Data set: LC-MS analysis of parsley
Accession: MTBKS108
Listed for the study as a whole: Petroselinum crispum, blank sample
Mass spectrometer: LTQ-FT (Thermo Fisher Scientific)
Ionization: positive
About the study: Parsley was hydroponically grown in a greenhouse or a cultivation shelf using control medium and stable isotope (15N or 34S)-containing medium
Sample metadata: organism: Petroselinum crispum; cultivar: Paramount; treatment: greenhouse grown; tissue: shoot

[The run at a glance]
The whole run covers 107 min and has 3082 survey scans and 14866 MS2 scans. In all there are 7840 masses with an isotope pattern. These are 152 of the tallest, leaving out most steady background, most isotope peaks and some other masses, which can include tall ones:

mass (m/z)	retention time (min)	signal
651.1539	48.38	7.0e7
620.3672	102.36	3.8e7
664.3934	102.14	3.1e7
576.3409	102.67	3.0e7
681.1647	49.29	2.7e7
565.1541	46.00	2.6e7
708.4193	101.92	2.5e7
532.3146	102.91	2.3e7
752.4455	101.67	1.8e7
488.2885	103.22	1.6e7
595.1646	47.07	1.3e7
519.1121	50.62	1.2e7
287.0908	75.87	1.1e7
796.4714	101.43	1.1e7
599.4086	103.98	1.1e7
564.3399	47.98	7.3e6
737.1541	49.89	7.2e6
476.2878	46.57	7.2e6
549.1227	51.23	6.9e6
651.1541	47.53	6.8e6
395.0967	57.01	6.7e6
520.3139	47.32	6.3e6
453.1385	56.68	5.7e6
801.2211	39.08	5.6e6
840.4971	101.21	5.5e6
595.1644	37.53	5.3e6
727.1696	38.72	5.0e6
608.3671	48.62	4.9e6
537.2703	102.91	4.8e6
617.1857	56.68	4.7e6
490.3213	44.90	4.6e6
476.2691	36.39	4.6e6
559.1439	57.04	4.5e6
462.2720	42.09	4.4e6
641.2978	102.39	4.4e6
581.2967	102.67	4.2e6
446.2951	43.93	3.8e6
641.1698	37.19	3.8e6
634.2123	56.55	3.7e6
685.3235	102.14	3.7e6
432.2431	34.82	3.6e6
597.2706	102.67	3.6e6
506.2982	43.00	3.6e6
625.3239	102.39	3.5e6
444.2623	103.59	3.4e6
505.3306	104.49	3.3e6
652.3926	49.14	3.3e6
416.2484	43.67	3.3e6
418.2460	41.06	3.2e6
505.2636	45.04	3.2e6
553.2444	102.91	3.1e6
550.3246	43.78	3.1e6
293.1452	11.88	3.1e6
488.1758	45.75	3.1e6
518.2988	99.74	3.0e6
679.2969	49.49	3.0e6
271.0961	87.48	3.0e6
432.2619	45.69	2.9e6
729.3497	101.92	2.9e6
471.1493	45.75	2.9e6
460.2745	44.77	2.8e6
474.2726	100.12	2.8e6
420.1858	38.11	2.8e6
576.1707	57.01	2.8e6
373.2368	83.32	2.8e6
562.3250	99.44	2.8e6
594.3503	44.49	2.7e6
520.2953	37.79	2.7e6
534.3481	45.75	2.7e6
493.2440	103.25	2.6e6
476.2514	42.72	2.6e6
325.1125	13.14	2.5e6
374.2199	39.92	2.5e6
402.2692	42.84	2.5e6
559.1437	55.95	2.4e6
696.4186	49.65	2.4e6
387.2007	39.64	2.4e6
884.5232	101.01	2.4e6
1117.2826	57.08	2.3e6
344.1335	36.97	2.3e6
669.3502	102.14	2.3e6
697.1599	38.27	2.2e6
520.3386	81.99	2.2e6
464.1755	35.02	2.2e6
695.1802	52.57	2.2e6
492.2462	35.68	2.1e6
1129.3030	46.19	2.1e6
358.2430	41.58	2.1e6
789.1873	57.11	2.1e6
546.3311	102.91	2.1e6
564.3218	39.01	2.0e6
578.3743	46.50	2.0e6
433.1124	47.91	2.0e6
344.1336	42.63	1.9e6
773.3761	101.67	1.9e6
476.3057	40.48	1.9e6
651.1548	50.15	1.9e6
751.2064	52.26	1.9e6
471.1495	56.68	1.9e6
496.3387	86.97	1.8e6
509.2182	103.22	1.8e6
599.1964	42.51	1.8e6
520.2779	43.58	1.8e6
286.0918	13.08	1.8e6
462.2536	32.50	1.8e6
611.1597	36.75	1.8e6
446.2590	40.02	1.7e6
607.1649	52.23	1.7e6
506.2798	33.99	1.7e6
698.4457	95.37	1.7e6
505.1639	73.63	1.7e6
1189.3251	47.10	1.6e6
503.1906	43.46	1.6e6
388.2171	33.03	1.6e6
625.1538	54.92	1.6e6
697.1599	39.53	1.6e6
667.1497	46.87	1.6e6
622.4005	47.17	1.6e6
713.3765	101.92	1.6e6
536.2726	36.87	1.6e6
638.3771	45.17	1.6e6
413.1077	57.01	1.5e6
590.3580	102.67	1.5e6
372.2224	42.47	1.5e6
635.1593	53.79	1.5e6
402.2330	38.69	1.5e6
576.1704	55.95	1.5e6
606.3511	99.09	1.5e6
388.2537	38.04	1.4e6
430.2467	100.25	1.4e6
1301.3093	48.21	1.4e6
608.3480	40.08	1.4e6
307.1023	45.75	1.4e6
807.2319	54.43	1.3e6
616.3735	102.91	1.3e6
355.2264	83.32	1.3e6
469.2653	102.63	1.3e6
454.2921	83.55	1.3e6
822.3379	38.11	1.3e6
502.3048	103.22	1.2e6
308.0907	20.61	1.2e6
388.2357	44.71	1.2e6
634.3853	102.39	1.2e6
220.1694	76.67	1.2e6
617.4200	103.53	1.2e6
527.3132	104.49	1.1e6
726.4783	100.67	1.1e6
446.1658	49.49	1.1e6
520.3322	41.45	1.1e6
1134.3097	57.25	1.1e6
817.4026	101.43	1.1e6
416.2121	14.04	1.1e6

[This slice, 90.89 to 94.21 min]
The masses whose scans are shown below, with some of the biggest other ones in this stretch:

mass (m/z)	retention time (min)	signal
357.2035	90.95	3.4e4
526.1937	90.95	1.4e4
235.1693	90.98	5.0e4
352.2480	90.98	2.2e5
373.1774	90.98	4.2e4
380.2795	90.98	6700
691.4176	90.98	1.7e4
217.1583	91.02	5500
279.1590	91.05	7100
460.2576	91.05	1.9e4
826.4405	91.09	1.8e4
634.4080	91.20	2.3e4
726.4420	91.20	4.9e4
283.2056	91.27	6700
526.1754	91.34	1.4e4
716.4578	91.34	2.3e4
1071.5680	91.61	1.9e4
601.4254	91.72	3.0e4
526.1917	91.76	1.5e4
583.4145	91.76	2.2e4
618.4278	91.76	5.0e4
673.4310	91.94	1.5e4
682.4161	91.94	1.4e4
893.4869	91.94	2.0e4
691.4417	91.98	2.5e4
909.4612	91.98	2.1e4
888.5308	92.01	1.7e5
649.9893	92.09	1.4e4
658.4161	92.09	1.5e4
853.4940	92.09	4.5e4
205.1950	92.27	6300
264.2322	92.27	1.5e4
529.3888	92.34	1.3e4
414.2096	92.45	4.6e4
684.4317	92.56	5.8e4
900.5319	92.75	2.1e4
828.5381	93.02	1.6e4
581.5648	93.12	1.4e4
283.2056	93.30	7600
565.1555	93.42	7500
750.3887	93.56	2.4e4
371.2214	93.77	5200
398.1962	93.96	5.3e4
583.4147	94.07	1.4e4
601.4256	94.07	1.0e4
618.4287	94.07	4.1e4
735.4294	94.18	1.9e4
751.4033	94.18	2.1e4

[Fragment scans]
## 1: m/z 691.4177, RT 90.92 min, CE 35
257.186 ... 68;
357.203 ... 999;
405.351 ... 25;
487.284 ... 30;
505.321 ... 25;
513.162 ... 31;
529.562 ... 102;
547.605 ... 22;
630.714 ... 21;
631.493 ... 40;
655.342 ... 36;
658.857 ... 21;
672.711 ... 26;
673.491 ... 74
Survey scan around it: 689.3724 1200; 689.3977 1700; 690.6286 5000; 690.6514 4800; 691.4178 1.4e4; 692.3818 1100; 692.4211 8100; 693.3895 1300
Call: Best ion formula, uncertain: C40H60NaO8+.
Fragment ions: 357.203 C20H30NaO4+

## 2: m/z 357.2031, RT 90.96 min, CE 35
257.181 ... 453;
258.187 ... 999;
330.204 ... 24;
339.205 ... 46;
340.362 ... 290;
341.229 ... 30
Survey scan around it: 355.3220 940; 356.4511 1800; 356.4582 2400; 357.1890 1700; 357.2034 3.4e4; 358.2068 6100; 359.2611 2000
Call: Best ion formula, uncertain: C20H30NaO4+. Another ion of the same compound would help confirm this. Some main peaks are unassigned, so the spectrum may be mixed.

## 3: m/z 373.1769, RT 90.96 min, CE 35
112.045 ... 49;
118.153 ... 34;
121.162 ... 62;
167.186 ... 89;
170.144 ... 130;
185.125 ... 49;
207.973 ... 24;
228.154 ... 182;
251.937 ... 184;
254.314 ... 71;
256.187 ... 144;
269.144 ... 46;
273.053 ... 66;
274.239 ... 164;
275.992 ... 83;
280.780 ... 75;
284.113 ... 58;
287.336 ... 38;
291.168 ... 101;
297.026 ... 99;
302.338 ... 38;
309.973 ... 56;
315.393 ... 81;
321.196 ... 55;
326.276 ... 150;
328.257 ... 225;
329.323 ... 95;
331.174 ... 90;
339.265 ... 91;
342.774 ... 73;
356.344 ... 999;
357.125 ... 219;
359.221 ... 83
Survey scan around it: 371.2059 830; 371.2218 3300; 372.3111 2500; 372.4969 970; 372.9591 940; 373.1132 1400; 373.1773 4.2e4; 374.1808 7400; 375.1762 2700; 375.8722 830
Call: Appears at about the same time as scan 2, and the two masses fit one molecule, C20H30O4, as [M+Na]+ there and [M+K]+ here. The ion is then C20H30KO4+.

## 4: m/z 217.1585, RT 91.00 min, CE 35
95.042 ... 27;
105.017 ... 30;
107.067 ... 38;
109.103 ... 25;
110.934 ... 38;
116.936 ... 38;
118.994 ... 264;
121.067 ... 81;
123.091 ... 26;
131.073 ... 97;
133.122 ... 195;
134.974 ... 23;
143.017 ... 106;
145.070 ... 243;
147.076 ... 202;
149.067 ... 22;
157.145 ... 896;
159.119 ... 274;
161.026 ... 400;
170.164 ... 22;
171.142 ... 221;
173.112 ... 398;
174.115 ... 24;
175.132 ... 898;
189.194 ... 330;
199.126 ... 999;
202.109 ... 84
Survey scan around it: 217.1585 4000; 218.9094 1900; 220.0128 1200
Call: No formula scored well. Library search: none.

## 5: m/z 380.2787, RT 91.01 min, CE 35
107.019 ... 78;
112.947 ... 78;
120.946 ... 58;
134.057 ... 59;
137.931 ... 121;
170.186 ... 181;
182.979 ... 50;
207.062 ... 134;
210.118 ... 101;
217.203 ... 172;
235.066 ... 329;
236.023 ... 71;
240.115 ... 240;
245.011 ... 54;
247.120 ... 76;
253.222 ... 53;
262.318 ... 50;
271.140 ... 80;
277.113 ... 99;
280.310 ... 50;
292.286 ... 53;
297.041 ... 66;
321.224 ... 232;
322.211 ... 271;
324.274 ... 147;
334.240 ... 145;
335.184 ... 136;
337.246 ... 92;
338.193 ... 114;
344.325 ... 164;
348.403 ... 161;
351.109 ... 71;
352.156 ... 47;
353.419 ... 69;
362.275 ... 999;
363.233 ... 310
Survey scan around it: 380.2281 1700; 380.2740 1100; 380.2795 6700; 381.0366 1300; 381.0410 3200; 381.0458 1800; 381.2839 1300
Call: Best ion formula, uncertain: C22H38NO4+. Some main peaks are unassigned, so the spectrum may be mixed. The spectrum may be mixed.

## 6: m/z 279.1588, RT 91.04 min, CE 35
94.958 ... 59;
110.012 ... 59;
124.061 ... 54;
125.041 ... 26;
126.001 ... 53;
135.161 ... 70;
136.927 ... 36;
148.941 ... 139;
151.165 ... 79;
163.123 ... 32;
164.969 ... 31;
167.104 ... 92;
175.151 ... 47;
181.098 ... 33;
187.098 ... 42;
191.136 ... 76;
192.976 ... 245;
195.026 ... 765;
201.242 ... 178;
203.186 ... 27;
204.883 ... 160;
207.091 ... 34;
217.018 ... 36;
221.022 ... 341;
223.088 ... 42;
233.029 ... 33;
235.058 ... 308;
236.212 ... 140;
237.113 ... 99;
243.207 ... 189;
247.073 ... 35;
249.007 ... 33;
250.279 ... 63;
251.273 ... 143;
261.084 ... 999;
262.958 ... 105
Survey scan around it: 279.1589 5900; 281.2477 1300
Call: Best ion formula, uncertain: C16H23O4+. Some main peaks are unassigned, so the spectrum may be mixed.

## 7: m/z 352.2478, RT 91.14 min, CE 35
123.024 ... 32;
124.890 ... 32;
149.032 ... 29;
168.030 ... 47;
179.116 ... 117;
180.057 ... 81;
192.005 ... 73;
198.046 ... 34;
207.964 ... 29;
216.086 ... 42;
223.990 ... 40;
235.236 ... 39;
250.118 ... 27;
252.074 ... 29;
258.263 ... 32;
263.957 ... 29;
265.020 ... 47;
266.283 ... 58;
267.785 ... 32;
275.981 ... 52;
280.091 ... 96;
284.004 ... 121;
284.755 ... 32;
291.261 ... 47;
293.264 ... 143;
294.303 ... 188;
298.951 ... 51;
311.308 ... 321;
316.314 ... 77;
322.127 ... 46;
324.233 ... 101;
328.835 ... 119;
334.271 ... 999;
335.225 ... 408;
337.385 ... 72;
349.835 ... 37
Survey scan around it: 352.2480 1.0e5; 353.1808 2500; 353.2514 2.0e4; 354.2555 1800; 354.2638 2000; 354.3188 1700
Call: Appears at about the same time as scan 2, and together they fit one molecule, C20H30O4, as [M+Na]+ there and [M+NH4]+ here. That would make the ion C20H34NO4+.

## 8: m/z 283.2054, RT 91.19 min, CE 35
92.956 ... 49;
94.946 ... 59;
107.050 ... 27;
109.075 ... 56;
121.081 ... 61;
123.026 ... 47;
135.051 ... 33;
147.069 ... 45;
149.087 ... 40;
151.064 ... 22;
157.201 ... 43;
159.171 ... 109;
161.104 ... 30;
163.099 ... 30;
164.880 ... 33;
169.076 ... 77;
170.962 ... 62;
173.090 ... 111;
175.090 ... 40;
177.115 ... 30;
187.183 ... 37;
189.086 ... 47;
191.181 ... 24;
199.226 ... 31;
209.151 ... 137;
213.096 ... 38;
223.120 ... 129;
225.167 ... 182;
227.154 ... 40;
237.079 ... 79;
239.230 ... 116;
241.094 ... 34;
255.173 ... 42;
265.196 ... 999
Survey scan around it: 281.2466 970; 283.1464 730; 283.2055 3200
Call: Best ion formula, uncertain: C20H27O+.
Fragment ions: 255.173 C18H23O+ (C2H4 lost); 265.196 C20H25+ (H2O lost)

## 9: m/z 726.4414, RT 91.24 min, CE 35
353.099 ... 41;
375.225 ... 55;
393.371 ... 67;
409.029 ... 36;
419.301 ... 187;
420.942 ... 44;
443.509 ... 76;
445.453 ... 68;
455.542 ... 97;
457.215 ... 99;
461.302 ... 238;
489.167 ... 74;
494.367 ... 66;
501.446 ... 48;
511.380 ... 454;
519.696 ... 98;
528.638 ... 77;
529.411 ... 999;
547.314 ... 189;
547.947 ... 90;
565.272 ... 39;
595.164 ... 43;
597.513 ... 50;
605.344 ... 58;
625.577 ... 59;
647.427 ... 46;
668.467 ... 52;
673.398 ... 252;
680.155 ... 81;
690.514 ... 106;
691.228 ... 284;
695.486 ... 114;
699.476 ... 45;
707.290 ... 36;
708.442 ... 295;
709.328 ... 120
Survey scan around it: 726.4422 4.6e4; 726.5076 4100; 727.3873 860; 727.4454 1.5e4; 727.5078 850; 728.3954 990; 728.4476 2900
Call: Tentative formulas, best first: C38H64NO12+, score 0.18. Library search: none.

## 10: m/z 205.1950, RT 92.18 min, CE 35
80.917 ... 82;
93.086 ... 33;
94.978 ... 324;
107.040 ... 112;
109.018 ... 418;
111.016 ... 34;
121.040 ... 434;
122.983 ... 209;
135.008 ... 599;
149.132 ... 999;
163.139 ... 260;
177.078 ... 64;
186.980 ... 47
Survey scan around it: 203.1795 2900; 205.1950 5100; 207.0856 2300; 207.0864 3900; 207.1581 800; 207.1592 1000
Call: Best ion formula, uncertain: C15H25+. Some main peaks are unassigned, so the spectrum may be mixed.

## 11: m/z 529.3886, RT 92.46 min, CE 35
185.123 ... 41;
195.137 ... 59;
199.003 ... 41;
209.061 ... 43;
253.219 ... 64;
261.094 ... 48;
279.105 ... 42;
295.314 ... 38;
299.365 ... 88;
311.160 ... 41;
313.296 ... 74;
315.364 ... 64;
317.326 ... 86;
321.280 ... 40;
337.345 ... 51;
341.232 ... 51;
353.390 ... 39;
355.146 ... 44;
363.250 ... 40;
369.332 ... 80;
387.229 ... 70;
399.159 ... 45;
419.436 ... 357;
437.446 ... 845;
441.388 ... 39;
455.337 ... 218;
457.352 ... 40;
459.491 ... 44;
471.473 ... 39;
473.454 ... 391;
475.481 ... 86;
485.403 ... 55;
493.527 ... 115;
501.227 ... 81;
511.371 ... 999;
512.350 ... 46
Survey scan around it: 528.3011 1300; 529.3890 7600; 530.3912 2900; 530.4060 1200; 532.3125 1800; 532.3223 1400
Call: Best ion formula, uncertain: C33H53O5+. Some main peaks are unassigned, so the spectrum may be mixed.

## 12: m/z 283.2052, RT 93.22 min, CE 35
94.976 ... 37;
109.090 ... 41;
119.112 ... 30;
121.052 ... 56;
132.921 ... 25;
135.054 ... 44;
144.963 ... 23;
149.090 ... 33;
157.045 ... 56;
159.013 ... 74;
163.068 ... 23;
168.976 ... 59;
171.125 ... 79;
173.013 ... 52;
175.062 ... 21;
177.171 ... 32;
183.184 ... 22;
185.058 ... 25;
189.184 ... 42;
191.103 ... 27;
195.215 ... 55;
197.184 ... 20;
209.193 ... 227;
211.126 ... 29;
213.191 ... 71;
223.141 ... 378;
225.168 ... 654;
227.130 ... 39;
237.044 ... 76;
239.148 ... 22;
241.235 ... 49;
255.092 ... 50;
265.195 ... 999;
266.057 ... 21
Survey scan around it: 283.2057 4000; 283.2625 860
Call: Best ion formula, uncertain: C20H27O+. Some main peaks are unassigned, so the spectrum may be mixed.

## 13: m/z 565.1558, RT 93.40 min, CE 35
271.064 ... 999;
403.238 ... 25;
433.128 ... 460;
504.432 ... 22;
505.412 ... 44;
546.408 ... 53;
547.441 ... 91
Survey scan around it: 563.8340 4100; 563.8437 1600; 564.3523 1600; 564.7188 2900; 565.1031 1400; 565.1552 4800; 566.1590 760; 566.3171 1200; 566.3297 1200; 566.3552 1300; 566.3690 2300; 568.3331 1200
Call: Tentative formulas, best first: C18H35N2O14P2+, score 0.28. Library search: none.

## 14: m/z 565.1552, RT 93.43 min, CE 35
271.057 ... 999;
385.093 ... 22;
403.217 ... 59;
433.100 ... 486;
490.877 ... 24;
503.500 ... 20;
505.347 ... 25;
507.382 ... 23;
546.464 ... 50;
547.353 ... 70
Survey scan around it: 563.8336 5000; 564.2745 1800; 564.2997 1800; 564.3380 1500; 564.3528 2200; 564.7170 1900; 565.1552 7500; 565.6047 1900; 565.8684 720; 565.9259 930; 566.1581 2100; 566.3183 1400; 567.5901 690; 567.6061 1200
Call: Best ion formula, uncertain: C26H29O14+.

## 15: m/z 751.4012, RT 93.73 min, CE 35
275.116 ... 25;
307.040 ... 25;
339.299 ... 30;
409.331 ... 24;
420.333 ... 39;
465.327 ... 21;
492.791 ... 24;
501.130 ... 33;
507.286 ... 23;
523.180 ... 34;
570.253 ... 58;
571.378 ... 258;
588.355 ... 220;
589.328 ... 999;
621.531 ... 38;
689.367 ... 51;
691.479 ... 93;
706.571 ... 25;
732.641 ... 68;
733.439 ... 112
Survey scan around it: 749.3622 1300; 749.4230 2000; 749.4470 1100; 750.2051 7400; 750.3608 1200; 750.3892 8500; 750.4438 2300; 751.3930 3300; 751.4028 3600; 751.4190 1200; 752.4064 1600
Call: Tentative formulas, best first: C38H59N2O13+, score 0.11. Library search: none. The spectrum may be mixed.

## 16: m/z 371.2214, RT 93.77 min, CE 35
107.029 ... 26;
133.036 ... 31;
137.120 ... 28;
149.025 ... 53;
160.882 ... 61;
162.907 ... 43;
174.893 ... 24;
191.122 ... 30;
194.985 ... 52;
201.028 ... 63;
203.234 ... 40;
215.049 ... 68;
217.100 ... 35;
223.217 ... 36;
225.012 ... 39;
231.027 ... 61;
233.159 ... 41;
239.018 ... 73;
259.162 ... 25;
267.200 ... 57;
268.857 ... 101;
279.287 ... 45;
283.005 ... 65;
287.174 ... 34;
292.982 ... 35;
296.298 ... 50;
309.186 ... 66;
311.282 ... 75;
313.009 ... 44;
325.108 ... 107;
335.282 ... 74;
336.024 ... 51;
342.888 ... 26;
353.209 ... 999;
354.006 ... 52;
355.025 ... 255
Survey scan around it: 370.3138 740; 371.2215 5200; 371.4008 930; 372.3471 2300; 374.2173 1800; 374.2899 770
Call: Best ion formula, uncertain: C23H31O4+.

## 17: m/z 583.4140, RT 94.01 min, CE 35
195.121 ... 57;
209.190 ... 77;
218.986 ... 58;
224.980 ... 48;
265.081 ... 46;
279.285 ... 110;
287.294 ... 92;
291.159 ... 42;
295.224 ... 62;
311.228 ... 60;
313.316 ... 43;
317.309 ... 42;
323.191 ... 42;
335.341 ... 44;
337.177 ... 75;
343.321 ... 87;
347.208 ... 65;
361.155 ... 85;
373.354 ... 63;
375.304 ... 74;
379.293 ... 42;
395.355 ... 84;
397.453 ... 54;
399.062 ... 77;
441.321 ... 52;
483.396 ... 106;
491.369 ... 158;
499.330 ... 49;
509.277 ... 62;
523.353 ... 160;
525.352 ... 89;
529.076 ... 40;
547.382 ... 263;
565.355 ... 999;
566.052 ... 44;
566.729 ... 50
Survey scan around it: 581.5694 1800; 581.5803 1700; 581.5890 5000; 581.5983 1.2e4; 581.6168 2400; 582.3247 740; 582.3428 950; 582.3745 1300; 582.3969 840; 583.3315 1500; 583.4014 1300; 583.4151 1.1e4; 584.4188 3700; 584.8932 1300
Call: Best ion formula, uncertain: C40H55O3+. Another ion of the same compound would help confirm this. Some main peaks are unassigned, so the spectrum may be mixed.

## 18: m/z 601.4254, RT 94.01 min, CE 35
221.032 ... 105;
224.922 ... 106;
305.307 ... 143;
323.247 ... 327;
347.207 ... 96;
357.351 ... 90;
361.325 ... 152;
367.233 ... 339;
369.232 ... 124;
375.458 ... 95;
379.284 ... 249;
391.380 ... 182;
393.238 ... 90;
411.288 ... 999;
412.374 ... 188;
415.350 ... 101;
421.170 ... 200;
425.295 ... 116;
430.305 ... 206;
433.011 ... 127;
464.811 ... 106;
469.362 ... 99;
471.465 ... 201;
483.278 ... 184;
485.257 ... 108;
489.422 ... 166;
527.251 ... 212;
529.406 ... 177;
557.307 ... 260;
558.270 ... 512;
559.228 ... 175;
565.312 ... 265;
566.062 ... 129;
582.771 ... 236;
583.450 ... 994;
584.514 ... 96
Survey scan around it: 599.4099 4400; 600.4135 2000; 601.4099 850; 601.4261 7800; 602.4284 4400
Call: Best ion formula, uncertain: C40H57O4+. Some main peaks are unassigned, so the spectrum may be mixed.

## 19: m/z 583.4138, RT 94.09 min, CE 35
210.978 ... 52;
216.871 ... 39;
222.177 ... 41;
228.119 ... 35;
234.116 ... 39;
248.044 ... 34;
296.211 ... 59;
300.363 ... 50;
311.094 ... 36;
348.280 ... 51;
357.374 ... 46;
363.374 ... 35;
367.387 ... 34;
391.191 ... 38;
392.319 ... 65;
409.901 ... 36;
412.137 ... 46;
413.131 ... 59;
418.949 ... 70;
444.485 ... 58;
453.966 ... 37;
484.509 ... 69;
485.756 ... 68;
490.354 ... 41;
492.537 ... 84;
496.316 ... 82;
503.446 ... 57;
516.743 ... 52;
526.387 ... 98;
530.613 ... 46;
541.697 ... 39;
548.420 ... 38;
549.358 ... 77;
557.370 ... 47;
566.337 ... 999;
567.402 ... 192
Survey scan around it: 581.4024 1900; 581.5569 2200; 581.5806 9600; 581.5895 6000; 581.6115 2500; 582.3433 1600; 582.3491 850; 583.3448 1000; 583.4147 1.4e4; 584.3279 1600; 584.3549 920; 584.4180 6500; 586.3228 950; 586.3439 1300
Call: Best ion formula, uncertain: C40H55O3+. Another ion of the same compound would help confirm this. Some main peaks are unassigned, so the spectrum may be mixed.

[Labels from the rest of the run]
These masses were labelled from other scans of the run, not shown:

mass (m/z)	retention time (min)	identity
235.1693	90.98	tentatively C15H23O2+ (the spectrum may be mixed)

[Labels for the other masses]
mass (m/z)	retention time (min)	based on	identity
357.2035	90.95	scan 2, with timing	probably [M+Na]+ of the molecule that gives 352.2480 (tentatively C20H30O4)
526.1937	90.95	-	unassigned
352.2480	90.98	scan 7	tentatively C20H34NO4+ (the spectrum may be mixed), which with 357.2035, 373.1774 and 691.4176 fits [M+NH4]+ of C20H30O4
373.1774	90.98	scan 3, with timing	probably [M+K]+ of the molecule that gives 352.2480 (tentatively C20H30O4)
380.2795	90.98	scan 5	tentatively C22H38NO4+ (the spectrum may be mixed)
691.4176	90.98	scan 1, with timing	probably [2M+Na]+ of the molecule that gives 352.2480 (tentatively C20H30O4)
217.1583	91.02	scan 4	unassigned
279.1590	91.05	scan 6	tentatively C16H23O4+ (the spectrum may be mixed)
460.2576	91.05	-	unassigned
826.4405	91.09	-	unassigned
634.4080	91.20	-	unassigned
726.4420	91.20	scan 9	unassigned
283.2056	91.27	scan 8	tentatively C20H27O+
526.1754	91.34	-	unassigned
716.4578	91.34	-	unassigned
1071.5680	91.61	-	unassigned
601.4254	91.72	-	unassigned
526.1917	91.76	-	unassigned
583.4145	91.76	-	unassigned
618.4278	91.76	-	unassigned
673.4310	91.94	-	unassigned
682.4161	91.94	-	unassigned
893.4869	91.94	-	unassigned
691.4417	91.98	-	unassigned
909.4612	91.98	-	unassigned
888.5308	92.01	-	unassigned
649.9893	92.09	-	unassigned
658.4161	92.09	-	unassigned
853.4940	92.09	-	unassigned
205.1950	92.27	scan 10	tentatively C15H25+ (the spectrum may be mixed)
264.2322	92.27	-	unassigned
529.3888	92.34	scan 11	tentatively C33H53O5+ (the spectrum may be mixed)
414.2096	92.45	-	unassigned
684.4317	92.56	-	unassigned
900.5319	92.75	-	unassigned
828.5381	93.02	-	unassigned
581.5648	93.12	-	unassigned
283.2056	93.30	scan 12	tentatively C20H27O+ (the spectrum may be mixed)
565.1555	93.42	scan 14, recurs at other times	tentatively C26H29O14+ (perhaps background, or a peak's tail)
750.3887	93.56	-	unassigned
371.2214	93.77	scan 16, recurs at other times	tentatively C23H31O4+ (perhaps background, or a peak's tail)
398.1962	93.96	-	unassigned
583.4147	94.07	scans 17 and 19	tentatively C40H55O3+ (the spectrum may be mixed)
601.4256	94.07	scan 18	tentatively C40H57O4+ (the spectrum may be mixed)
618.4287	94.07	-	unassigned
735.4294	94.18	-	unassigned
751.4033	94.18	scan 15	unassigned

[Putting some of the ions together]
- At 90.98 min, 4 masses probably come from one molecule, C20H30O4: 352.2480 [M+NH4]+, 357.2035 [M+Na]+, 373.1774 [M+K]+ and 691.4176 [2M+Na]+.